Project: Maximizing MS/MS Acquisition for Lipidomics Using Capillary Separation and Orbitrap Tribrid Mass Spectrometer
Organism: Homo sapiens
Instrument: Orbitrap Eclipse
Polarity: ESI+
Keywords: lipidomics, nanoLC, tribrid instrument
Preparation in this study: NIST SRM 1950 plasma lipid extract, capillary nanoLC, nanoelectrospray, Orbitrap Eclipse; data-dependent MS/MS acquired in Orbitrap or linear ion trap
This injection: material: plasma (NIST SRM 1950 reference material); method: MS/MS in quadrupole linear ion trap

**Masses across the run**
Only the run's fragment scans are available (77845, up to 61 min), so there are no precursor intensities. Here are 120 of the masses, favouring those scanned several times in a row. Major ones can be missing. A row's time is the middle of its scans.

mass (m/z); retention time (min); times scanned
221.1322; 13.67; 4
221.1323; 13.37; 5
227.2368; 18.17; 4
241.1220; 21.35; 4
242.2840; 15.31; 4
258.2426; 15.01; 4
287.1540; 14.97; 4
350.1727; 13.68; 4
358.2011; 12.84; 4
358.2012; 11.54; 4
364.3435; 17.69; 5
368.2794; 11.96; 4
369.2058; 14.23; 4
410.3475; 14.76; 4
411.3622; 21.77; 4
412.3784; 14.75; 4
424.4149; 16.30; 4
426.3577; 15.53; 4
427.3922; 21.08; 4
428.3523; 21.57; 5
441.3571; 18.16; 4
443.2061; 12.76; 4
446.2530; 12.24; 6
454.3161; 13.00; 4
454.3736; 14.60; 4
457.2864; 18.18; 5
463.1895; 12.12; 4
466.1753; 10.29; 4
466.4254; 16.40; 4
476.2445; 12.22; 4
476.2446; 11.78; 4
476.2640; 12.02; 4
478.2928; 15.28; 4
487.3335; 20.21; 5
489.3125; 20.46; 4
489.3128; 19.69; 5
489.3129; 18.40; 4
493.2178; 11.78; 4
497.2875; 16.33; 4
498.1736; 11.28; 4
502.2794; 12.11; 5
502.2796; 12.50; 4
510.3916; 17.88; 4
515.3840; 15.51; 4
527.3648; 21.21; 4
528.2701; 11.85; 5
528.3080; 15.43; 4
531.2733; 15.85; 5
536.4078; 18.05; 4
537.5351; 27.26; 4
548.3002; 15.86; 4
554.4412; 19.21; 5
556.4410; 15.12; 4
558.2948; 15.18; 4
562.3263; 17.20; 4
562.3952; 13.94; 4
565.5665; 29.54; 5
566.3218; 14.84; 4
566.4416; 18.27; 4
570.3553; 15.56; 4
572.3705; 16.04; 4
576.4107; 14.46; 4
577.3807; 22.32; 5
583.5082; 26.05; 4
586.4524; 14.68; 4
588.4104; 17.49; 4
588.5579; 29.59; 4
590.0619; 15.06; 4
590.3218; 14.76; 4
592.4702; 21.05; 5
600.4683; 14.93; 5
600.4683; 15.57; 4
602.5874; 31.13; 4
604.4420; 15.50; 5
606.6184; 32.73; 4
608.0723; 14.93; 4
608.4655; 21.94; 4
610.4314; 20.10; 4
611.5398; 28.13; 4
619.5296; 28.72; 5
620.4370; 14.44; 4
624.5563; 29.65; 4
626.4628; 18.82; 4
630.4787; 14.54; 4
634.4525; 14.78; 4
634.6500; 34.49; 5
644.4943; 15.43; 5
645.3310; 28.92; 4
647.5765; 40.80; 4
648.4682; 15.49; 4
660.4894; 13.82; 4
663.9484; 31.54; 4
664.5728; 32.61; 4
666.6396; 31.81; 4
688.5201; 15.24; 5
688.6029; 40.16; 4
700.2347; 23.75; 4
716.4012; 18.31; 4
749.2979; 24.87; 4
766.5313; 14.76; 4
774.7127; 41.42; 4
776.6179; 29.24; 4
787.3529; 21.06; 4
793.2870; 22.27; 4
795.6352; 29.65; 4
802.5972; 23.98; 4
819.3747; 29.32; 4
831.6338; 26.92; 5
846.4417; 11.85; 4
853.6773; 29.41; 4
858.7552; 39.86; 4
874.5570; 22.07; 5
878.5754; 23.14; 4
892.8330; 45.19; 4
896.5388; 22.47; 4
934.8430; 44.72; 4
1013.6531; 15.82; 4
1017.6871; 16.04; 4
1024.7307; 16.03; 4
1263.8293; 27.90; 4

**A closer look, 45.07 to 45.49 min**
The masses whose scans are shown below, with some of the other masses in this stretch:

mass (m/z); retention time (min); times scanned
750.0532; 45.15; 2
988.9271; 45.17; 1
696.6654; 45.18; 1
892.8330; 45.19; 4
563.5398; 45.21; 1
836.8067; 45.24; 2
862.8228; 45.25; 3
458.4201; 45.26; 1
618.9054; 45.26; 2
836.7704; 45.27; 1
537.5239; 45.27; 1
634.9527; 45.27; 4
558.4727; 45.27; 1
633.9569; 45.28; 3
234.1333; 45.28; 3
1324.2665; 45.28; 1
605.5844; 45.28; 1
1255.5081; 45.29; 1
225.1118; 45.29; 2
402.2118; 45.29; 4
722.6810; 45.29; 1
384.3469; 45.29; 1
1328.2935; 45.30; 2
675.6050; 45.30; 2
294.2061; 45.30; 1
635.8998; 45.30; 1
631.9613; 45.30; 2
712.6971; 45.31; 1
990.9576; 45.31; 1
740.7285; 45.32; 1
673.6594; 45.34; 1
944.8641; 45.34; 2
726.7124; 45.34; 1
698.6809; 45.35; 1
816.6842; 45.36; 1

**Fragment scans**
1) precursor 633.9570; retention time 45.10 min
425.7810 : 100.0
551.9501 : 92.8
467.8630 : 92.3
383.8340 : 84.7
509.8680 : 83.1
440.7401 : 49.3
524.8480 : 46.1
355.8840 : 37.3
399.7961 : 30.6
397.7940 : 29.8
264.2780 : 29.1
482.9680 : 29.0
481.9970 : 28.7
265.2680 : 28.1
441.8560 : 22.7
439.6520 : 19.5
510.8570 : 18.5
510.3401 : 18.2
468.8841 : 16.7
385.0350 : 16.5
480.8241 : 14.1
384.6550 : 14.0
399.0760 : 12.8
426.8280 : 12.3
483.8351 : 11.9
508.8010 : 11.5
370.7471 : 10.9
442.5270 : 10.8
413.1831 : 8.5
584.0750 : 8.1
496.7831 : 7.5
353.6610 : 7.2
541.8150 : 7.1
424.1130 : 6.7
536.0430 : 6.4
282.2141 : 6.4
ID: Reads as inorganic or metal-containing ion. Confidence 0.65.

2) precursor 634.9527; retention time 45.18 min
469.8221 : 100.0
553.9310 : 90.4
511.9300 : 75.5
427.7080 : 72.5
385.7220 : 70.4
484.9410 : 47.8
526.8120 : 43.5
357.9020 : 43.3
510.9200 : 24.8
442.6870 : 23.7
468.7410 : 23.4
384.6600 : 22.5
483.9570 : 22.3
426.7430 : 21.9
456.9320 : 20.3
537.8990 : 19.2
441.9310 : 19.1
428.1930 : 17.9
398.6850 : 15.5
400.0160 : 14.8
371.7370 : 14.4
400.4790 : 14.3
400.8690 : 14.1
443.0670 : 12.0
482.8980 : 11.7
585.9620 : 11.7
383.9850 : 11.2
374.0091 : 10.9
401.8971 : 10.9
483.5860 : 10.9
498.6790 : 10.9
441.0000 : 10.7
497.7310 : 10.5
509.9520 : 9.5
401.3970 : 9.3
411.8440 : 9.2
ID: Reads as inorganic or metal-containing ion. Confidence 0.65.

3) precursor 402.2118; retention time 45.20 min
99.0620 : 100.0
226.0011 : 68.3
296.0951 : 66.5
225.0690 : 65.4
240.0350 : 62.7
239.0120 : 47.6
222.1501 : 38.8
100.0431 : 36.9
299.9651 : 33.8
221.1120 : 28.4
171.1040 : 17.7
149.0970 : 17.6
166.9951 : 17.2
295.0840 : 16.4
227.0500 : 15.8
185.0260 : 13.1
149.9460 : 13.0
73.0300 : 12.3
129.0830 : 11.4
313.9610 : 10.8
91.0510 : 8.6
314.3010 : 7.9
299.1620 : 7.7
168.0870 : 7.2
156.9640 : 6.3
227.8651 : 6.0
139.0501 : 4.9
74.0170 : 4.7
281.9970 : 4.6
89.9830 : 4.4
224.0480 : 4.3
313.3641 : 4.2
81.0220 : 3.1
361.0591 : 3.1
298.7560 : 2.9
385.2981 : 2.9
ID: Reads as siloxane background ion. This scan alone may not settle the call. Confidence 0.93.

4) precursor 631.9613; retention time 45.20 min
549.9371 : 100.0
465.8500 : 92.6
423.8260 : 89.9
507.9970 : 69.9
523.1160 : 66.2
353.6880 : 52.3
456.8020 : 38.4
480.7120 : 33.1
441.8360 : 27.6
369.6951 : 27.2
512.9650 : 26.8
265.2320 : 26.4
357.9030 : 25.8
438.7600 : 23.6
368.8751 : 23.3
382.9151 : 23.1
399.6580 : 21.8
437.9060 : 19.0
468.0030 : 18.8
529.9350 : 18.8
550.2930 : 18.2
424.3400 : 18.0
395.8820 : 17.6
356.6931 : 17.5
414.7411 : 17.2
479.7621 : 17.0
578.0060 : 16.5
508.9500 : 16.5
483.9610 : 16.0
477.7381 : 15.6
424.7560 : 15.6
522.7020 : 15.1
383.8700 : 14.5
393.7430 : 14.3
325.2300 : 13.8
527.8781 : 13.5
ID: Reads as inorganic or metal-containing ion. Confidence 0.65.

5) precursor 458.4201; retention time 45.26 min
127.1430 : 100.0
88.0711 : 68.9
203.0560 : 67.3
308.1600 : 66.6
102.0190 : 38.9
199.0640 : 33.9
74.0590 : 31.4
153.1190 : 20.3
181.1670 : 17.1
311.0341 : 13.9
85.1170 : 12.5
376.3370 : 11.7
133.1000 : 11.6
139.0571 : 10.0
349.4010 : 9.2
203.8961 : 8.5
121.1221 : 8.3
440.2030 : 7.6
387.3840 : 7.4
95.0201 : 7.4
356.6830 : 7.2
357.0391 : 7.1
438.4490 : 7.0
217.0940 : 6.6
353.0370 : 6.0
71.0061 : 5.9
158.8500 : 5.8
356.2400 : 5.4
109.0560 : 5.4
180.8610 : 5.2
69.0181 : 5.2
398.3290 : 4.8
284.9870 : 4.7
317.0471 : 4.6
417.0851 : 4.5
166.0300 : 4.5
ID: Tentative composition C27H56NO4+. Some main peaks are unassigned, so the spectrum may be mixed.

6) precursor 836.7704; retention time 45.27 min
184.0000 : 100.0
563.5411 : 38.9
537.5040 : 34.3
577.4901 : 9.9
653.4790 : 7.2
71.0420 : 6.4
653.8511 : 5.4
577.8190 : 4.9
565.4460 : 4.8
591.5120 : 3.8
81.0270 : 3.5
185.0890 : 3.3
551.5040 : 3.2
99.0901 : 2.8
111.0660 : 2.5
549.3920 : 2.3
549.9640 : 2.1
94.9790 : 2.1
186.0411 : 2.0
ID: Tentative composition C52H102NO6+.

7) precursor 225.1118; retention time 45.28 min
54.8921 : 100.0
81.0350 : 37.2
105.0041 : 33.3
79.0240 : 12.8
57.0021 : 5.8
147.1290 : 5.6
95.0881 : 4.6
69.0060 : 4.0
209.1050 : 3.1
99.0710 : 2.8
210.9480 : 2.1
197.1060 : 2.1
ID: The ion is C12H17O4+. This scan alone may not settle the call.

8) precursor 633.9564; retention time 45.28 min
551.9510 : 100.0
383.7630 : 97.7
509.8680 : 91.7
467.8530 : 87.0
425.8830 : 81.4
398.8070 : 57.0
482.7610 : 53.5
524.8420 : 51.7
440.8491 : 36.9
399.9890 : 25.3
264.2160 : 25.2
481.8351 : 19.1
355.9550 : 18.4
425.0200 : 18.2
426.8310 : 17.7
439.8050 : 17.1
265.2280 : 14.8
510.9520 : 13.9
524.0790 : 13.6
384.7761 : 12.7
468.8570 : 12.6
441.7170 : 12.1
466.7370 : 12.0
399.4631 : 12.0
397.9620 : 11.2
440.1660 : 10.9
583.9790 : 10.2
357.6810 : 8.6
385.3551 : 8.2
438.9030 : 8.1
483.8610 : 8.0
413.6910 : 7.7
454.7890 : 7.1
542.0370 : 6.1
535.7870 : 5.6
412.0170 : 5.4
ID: Reads as inorganic or metal-containing ion. Confidence 0.65.

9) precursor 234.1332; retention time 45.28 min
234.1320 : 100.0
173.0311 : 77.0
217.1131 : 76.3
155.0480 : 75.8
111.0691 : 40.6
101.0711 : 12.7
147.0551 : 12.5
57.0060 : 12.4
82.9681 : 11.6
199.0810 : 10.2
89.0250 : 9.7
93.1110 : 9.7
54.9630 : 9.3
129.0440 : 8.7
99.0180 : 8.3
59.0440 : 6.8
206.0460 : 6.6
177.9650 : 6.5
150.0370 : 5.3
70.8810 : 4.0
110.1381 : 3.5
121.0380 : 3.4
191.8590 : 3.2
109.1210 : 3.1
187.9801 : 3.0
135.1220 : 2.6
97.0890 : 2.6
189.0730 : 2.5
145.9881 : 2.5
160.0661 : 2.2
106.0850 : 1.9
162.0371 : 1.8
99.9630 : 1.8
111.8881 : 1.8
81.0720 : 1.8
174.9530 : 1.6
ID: No annotation.

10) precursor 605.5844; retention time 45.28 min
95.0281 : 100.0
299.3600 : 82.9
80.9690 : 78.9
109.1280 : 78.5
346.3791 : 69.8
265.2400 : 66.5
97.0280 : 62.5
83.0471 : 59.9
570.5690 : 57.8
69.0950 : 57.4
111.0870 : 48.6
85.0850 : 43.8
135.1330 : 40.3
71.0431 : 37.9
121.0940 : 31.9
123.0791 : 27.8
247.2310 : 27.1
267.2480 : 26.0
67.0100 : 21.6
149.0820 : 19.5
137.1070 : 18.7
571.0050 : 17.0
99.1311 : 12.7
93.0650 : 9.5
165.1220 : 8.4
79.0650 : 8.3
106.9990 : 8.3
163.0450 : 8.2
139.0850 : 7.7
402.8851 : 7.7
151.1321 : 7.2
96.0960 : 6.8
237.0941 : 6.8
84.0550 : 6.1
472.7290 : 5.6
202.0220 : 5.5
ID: No confident match or formula.

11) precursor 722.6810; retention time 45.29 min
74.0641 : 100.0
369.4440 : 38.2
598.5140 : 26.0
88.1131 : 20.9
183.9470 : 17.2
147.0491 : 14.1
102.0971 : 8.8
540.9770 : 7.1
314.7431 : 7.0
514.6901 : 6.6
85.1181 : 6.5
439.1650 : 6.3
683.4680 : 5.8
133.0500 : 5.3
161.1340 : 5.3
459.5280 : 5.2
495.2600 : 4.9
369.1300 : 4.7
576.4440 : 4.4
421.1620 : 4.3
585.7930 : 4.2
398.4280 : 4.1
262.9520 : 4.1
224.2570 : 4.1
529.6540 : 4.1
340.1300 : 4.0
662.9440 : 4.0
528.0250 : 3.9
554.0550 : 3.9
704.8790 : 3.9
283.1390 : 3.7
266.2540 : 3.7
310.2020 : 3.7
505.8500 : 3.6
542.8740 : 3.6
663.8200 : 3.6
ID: Tentative composition C49H88NO2+. Some main peaks are unassigned, so the spectrum may be mixed.

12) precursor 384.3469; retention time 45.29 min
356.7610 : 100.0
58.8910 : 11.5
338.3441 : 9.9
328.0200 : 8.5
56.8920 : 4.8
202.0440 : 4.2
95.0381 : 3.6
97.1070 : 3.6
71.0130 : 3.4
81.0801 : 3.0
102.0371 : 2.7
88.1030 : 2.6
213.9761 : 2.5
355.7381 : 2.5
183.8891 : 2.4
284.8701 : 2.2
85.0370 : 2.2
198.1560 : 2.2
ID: Tentative composition C23H46NO3+. Some main peaks are unassigned, so the spectrum may be mixed.

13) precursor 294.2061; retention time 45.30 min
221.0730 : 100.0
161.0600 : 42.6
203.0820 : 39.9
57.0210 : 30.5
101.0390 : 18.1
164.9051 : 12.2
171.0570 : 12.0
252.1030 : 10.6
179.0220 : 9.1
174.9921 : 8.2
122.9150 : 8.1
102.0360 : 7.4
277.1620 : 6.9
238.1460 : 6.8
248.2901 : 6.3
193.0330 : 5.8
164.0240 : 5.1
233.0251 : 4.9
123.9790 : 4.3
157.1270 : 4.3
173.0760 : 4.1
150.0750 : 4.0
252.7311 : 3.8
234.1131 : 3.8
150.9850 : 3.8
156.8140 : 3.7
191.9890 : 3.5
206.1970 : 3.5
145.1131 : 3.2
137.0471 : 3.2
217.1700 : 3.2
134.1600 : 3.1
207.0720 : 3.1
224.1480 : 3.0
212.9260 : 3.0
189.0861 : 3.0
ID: Tentative composition C17H28NO3+. Some main peaks are unassigned, so the spectrum may be mixed.

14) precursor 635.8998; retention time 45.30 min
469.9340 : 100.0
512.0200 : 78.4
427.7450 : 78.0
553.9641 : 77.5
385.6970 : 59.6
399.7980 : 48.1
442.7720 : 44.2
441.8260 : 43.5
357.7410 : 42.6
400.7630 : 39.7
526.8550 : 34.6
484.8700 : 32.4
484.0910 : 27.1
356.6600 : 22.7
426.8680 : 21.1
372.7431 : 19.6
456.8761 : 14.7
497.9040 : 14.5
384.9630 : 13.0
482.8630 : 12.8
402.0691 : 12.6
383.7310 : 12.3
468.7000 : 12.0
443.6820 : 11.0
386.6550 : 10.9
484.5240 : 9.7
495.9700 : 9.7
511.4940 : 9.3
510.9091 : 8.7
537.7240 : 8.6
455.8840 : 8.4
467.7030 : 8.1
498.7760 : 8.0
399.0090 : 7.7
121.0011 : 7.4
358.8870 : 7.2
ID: Reads as inorganic or metal-containing ion. Confidence 0.65.

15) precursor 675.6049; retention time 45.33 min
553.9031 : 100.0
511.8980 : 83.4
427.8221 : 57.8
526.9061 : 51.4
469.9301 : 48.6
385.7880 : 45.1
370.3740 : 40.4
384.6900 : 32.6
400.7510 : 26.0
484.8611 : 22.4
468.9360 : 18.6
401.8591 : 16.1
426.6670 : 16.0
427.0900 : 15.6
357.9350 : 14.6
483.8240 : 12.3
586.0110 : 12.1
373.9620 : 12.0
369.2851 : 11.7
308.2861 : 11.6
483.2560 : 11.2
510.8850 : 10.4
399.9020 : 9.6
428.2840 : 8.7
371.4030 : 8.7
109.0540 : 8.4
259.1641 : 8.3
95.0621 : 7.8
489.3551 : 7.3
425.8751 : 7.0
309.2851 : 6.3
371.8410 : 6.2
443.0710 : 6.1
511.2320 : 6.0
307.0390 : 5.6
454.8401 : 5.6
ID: Reads as inorganic or metal-containing ion. Confidence 0.65.

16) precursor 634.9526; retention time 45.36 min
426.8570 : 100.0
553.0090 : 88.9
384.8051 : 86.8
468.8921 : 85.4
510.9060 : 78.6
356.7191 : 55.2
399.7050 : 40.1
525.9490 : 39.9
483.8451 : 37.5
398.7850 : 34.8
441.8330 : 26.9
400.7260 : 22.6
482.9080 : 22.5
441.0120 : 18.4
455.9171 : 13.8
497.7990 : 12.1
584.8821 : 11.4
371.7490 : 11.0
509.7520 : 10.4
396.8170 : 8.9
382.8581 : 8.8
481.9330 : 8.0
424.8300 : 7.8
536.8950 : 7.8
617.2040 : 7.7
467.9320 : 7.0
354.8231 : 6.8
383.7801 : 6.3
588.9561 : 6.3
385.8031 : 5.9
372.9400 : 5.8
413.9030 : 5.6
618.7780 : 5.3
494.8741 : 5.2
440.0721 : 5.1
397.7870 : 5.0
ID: Reads as inorganic or metal-containing ion. Confidence 0.65.

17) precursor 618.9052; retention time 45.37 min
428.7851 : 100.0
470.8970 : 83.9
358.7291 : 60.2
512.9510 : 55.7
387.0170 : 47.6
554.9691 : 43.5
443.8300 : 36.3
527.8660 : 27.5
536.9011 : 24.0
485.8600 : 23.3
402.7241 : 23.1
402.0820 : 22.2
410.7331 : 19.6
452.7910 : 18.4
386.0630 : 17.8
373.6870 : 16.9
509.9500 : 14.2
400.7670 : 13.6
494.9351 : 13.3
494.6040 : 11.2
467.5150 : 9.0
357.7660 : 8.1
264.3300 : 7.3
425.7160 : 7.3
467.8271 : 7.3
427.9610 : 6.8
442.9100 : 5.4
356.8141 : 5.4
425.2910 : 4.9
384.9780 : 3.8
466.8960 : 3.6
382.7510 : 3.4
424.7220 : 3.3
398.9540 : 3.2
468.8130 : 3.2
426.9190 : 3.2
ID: Reads as inorganic or metal-containing ion. Confidence 0.65.

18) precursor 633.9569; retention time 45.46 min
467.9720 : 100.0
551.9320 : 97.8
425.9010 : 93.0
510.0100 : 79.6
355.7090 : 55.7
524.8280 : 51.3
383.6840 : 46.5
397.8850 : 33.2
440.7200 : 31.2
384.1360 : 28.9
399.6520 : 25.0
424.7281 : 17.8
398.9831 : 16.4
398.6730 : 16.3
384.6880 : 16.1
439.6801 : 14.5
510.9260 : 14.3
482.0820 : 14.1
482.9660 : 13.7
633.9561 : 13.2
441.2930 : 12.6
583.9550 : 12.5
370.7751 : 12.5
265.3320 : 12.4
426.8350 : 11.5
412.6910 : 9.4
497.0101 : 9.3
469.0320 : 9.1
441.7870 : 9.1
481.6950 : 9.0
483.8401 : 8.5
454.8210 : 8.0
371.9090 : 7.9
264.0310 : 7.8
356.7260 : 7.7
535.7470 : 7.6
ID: Reads as inorganic or metal-containing ion. Confidence 0.65.

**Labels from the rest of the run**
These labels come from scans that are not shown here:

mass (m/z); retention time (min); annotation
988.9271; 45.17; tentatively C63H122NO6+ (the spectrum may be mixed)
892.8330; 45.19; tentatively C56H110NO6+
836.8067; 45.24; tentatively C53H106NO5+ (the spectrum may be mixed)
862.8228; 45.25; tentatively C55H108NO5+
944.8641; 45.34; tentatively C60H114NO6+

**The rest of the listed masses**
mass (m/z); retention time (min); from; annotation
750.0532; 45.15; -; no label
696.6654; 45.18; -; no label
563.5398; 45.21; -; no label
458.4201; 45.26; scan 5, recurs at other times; tentatively C27H56NO4+ (the spectrum may be mixed) (perhaps background, or a peak's tail)
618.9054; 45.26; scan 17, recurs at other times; probably an inorganic or metal-containing ion (perhaps background, or a peak's tail)
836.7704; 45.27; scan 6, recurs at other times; tentatively C52H102NO6+ (perhaps background, or a peak's tail)
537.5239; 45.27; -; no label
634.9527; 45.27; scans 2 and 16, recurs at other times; probably an inorganic or metal-containing ion (perhaps background, or a peak's tail)
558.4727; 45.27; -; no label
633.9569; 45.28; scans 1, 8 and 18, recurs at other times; probably an inorganic or metal-containing ion (perhaps background, or a peak's tail)
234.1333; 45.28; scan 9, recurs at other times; no label (perhaps background, or a peak's tail)
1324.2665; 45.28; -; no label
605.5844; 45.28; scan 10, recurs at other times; no label (perhaps background, or a peak's tail)
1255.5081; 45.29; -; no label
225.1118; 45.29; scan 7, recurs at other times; probably C12H17O4+ (perhaps background, or a peak's tail)
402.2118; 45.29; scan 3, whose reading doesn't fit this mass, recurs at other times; no label (perhaps background, or a peak's tail)
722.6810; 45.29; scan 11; tentatively C49H88NO2+ (the spectrum may be mixed)
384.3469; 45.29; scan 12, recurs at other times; tentatively C23H46NO3+ (the spectrum may be mixed) (perhaps background, or a peak's tail)
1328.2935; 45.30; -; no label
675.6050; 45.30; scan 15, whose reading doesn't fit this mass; no label
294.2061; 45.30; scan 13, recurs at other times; tentatively C17H28NO3+ (the spectrum may be mixed) (perhaps background, or a peak's tail)
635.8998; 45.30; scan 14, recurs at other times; probably an inorganic or metal-containing ion (perhaps background, or a peak's tail)
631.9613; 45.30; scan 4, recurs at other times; probably an inorganic or metal-containing ion (perhaps background, or a peak's tail)
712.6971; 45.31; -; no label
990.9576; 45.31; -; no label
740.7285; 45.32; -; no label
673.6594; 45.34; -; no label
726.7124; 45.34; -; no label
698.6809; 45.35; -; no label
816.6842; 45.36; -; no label